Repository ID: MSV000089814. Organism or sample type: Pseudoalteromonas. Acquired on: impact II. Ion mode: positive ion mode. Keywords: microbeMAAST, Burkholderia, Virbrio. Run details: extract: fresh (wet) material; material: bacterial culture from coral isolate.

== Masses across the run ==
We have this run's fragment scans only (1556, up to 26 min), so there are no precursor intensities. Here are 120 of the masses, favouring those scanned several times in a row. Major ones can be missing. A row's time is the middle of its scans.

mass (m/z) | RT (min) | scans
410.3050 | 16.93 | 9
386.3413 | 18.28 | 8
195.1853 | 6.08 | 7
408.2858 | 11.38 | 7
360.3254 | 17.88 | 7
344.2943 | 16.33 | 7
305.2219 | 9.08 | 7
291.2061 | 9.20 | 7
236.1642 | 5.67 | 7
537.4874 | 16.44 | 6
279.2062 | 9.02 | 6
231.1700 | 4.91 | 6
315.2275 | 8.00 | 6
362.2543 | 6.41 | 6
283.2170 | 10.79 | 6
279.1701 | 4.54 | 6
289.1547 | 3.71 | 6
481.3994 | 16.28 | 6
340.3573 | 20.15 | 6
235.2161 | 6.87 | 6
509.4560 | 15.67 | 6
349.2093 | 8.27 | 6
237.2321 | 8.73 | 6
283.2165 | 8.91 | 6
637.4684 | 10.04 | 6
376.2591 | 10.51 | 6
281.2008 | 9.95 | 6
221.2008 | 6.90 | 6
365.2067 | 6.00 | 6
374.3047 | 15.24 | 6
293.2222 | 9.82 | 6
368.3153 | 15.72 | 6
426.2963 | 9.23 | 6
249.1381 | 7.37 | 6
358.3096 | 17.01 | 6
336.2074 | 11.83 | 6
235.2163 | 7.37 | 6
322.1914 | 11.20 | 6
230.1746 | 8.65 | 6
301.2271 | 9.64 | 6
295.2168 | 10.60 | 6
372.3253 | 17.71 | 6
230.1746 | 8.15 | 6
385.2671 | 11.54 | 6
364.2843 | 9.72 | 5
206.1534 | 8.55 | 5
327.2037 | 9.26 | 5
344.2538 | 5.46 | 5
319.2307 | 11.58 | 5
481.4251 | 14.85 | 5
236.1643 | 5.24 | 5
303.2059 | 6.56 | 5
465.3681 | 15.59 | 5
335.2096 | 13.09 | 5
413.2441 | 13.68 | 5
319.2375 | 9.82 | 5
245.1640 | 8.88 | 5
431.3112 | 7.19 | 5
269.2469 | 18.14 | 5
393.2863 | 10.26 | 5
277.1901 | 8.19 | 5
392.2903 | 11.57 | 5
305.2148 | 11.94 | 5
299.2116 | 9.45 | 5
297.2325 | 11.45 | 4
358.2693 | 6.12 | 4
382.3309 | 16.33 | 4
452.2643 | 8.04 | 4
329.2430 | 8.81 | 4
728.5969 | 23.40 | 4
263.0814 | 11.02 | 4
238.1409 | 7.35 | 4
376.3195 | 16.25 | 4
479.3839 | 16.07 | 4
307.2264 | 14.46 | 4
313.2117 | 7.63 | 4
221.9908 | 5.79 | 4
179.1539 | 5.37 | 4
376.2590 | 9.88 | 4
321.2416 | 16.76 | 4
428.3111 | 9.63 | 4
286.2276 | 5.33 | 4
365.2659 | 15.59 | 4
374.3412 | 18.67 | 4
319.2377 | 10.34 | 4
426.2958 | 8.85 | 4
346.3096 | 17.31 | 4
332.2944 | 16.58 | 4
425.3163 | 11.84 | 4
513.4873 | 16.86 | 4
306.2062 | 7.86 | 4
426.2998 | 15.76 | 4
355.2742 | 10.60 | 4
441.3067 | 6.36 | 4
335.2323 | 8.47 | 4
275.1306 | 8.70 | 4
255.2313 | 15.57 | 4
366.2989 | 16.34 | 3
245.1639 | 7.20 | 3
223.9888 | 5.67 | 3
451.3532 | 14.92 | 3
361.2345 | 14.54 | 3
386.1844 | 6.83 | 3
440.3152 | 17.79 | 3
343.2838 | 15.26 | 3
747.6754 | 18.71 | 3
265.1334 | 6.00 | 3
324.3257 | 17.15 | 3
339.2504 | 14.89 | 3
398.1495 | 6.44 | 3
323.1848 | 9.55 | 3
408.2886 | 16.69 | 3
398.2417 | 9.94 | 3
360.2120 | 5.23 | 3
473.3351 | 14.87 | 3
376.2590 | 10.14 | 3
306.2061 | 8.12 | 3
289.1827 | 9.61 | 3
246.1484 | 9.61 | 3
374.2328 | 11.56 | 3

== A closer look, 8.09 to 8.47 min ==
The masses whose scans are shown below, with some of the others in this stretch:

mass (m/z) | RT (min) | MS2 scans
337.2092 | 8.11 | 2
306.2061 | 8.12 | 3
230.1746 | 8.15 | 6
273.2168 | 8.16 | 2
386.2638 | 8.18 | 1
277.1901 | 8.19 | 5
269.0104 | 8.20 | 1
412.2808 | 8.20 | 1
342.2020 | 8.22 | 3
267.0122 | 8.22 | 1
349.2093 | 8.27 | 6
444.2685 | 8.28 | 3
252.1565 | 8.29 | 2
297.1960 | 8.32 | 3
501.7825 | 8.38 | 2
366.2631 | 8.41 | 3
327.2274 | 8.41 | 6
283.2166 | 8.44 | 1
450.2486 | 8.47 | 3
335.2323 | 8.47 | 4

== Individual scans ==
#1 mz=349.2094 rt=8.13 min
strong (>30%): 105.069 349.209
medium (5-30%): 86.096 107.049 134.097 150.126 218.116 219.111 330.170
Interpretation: Likely formula C17H30N2O4 ([M+Na]+, ion C17H30N2NaO4+). Likely class: Carboxylic acids and derivatives. Another ion of the same compound would help confirm this.
Annotated peaks: 86.096 C5H12N+; 105.069 C8H9+; 107.049 C7H7O+; 134.097 C9H12N+; 150.126 C8H17NNa+ (C9H13NO4 lost); 349.209 C17H30N2NaO4+ precursor

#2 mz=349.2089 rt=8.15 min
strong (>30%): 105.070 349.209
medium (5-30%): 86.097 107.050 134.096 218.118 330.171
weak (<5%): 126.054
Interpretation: Likely formula C17H30N2O4 ([M+Na]+, ion C17H30N2NaO4+). Another ion of the same compound would help confirm this.
Annotated peaks: 86.097 C5H12N+; 105.070 C8H9+; 107.050 C7H7O+; 126.054 C6H8NO2+; 134.096 C9H12N+; 349.209 C17H30N2NaO4+ precursor

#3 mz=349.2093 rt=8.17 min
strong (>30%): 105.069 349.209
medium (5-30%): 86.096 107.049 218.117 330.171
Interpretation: Likely formula C17H30N2O4 ([M+Na]+, ion C17H30N2NaO4+). Likely class: Carboxylic acids and derivatives. Another ion of the same compound would help confirm this.
Annotated peaks: 86.096 C5H12N+; 105.069 C8H9+; 107.049 C7H7O+; 349.209 C17H30N2NaO4+ precursor

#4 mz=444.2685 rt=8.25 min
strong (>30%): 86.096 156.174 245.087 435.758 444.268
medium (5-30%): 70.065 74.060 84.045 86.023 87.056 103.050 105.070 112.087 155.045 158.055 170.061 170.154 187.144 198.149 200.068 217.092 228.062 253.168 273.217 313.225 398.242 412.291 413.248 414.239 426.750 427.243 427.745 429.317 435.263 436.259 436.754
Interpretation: Neutral losses: NH3 to 427.243. Fragments with one fitting formula: 156.174 C10H22N+, 155.045 C6H7N2O3+, 112.087 C5H10N3+, 105.070 C8H9+, 103.050 C3H7N2O2+, 87.056 C3H7N2O+, 86.096 C5H12N+, 86.023 C3H4NO2+, 84.045 C4H6NO+, 74.060 C3H8NO+, 70.065 C4H8N+.

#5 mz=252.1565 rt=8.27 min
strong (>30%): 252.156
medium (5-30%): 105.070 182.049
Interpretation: Likely formula C12H23NO3 ([M+Na]+, ion C12H23NNaO3+). Likely class: Carboxylic acids and derivatives. Another ion of the same compound would help confirm this.
Annotated peaks: 105.070 C8H9+; 252.156 C12H23NNaO3+ precursor

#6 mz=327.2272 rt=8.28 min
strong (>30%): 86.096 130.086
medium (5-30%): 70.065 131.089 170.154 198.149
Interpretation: Composition C17H31N2O4+; not identified further.
Annotated peaks: 70.065 C4H8N+; 86.096 C5H12N+; 130.086 C6H12NO2+ (C11H19NO2 lost); 170.154 C10H20NO+ (C7H11NO3 lost); 198.149 C11H20NO2+ (C6H11NO2 lost)

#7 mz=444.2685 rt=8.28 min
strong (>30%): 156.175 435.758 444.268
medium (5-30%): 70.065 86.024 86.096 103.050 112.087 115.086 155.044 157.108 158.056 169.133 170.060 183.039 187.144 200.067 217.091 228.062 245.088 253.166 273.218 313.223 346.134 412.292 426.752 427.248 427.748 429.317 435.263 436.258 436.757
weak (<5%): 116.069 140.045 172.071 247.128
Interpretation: Fragments with one fitting formula: 172.071 C6H10N3O3+, 169.133 C9H17N2O+, 157.108 C6H13N4O+, 156.175 C10H22N+, 140.045 C5H6N3O2+, 115.086 C5H11N2O+, 112.087 C5H10N3+, 103.050 C3H7N2O2+, 86.096 C5H12N+, 86.024 C3H4NO2+, 70.065 C4H8N+.

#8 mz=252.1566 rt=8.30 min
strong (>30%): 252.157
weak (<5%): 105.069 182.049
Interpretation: Likely formula C12H23NO3 ([M+Na]+, ion C12H23NNaO3+). Likely class: Carboxylic acids and derivatives. Another ion of the same compound would help confirm this.
Annotated peaks: 105.069 C8H9+; 252.157 C12H23NNaO3+ precursor

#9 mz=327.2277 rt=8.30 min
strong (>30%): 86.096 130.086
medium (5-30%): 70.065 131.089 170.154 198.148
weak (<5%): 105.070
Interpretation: Composition C17H31N2O4+; not identified further. Likely class: Carboxylic acids and derivatives.
Annotated peaks: 70.065 C4H8N+; 86.096 C5H12N+; 105.070 C8H9+; 130.086 C6H12NO2+ (C11H19NO2 lost); 170.154 C10H20NO+ (C7H11NO3 lost); 198.148 C11H20NO2+ (C6H11NO2 lost)

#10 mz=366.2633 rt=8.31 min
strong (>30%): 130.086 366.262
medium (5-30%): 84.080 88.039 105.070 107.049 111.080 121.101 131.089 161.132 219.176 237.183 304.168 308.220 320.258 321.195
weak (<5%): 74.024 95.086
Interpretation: Likely formula C21H35NO4 ([M+H]+, ion C21H36NO4+).
Annotated peaks: 74.024 C2H4NO2+; 84.080 C5H10N+; 88.039 C3H6NO2+; 95.086 C7H11+; 105.070 C8H9+; 107.049 C7H7O+; 111.080 C7H11O+; 121.101 C9H13+; 130.086 C6H12NO2+; 161.132 C12H17+; 320.258 C20H34NO2+ (CH2O2 lost); 366.262 C21H36NO4+ precursor

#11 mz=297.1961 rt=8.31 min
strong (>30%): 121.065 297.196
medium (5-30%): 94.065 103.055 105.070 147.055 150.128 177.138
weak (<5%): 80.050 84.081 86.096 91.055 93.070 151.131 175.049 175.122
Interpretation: Likely formula C19H24N2O ([M+H]+, ion C19H25N2O+).
Annotated peaks: 80.050 C5H6N+; 84.081 C5H10N+; 86.096 C5H12N+; 91.055 C7H7+; 93.070 C7H9+; 94.065 C6H8N+; 103.055 C8H7+ (C11H18N2O lost); 105.070 C8H9+ (C11H16N2O lost); 121.065 C8H9O+ (C11H16N2 lost); 147.055 C8H7N2O+ (C11H18 lost); 150.128 C10H16N+ (C9H9NO lost); 175.122 C11H15N2+ (C8H10O lost); 177.138 C11H17N2+ (C8H8O lost); 297.196 C19H25N2O+ precursor

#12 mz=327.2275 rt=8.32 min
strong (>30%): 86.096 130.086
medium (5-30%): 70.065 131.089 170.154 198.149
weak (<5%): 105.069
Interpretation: Composition C17H31N2O4+; not identified further. Likely class: Carboxylic acids and derivatives.
Annotated peaks: 70.065 C4H8N+; 86.096 C5H12N+; 130.086 C6H12NO2+ (C11H19NO2 lost); 170.154 C10H20NO+ (C7H11NO3 lost); 198.149 C11H20NO2+ (C6H11NO2 lost)

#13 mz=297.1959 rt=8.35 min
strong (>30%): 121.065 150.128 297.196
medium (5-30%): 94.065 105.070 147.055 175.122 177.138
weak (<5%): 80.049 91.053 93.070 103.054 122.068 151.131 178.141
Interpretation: Likely formula C19H24N2O ([M+H]+, ion C19H25N2O+).
Annotated peaks: 80.049 C5H6N+; 91.053 C7H7+; 93.070 C7H9+; 94.065 C6H8N+; 103.054 C8H7+ (C11H18N2O lost); 105.070 C8H9+ (C11H16N2O lost); 121.065 C8H9O+ (C11H16N2 lost); 147.055 C8H7N2O+ (C11H18 lost); 150.128 C10H16N+ (C9H9NO lost); 175.122 C11H15N2+ (C8H10O lost); 177.138 C11H17N2+ (C8H8O lost); 297.196 C19H25N2O+ precursor

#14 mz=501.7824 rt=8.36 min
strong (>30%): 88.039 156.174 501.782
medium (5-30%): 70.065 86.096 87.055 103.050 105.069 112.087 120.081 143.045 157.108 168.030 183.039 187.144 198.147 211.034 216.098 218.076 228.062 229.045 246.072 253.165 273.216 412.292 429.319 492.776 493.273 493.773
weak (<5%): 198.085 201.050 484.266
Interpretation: Fragments with one fitting formula: 157.108 C6H13N4O+, 156.174 C10H22N+, 143.045 C5H7N2O3+, 120.081 C8H10N+, 112.087 C5H10N3+, 105.069 C8H9+, 103.050 C3H7N2O2+, 88.039 C3H6NO2+, 87.055 C3H7N2O+, 86.096 C5H12N+, 70.065 C4H8N+.

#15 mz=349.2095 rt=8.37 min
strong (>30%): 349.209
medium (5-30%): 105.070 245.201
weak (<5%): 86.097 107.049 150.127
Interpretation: Likely formula C17H30N2O4 ([M+Na]+, ion C17H30N2NaO4+). Likely class: Carboxylic acids and derivatives. Another ion of the same compound would help confirm this.
Annotated peaks: 86.097 C5H12N+; 105.070 C8H9+; 107.049 C7H7O+; 150.127 C10H16N+ (C7H14NNaO4 lost); 245.201 C16H25N2+; 349.209 C17H30N2NaO4+ precursor

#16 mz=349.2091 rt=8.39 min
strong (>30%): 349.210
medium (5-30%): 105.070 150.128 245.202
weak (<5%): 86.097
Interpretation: Likely formula C17H30N2O4 ([M+Na]+, ion C17H30N2NaO4+). Likely class: Carboxylic acids and derivatives. Another ion of the same compound would help confirm this.
Annotated peaks: 86.097 C5H12N+; 105.070 C8H9+; 150.128 C10H16N+ (C7H14NNaO4 lost); 349.210 C17H30N2NaO4+ precursor

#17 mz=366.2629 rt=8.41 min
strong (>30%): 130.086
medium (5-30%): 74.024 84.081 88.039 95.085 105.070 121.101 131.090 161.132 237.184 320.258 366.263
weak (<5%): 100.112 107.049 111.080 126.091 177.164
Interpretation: Likely formula C21H35NO4 ([M+H]+, ion C21H36NO4+).
Annotated peaks: 74.024 C2H4NO2+; 84.081 C5H10N+; 88.039 C3H6NO2+; 95.085 C7H11+; 105.070 C8H9+; 111.080 C7H11O+; 121.101 C9H13+; 130.086 C6H12NO2+; 161.132 C12H17+; 177.164 C13H21+ (C8H15NO4 lost); 237.184 C15H25O2+ (C6H11NO2 lost); 320.258 C20H34NO2+ (CH2O2 lost); 366.263 C21H36NO4+ precursor

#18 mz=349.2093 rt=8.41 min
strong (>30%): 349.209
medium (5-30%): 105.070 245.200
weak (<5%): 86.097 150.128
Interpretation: Likely formula C17H30N2O4 ([M+Na]+, ion C17H30N2NaO4+). Likely class: Carboxylic acids and derivatives. Another ion of the same compound would help confirm this.
Annotated peaks: 86.097 C5H12N+; 105.070 C8H9+; 150.128 C10H16N+ (C7H14NNaO4 lost); 245.200 C16H25N2+; 349.209 C17H30N2NaO4+ precursor

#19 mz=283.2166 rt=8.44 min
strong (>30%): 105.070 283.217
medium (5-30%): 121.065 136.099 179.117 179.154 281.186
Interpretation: Composition C19H27N2+; not identified further.
Annotated peaks: 105.070 C8H9+ (C11H18N2 lost); 136.099 C8H12N2+•; 179.154 C11H19N2+ (C8H8 lost); 283.217 C19H27N2+ precursor

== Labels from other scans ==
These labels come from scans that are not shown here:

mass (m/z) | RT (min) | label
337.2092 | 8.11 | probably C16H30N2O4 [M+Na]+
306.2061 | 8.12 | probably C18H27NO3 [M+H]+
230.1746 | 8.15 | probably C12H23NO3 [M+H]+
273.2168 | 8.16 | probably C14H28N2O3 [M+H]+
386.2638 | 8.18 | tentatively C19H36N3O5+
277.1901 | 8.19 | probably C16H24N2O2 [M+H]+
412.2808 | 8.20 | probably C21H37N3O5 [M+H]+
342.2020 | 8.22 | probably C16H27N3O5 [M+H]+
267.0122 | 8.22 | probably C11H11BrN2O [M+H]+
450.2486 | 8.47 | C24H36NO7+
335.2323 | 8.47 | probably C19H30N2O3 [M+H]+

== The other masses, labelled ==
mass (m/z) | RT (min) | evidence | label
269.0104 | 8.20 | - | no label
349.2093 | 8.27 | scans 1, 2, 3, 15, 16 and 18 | probably C17H30N2O4 [M+Na]+
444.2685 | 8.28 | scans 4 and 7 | no label
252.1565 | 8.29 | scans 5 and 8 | probably C12H23NO3 [M+Na]+
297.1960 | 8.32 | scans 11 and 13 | probably C19H24N2O [M+H]+
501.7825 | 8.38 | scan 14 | no label
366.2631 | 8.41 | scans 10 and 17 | probably C21H35NO4 [M+H]+
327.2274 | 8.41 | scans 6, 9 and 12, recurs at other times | C17H31N2O4+ (perhaps background, or a peak's tail)
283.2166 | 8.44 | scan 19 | C19H27N2+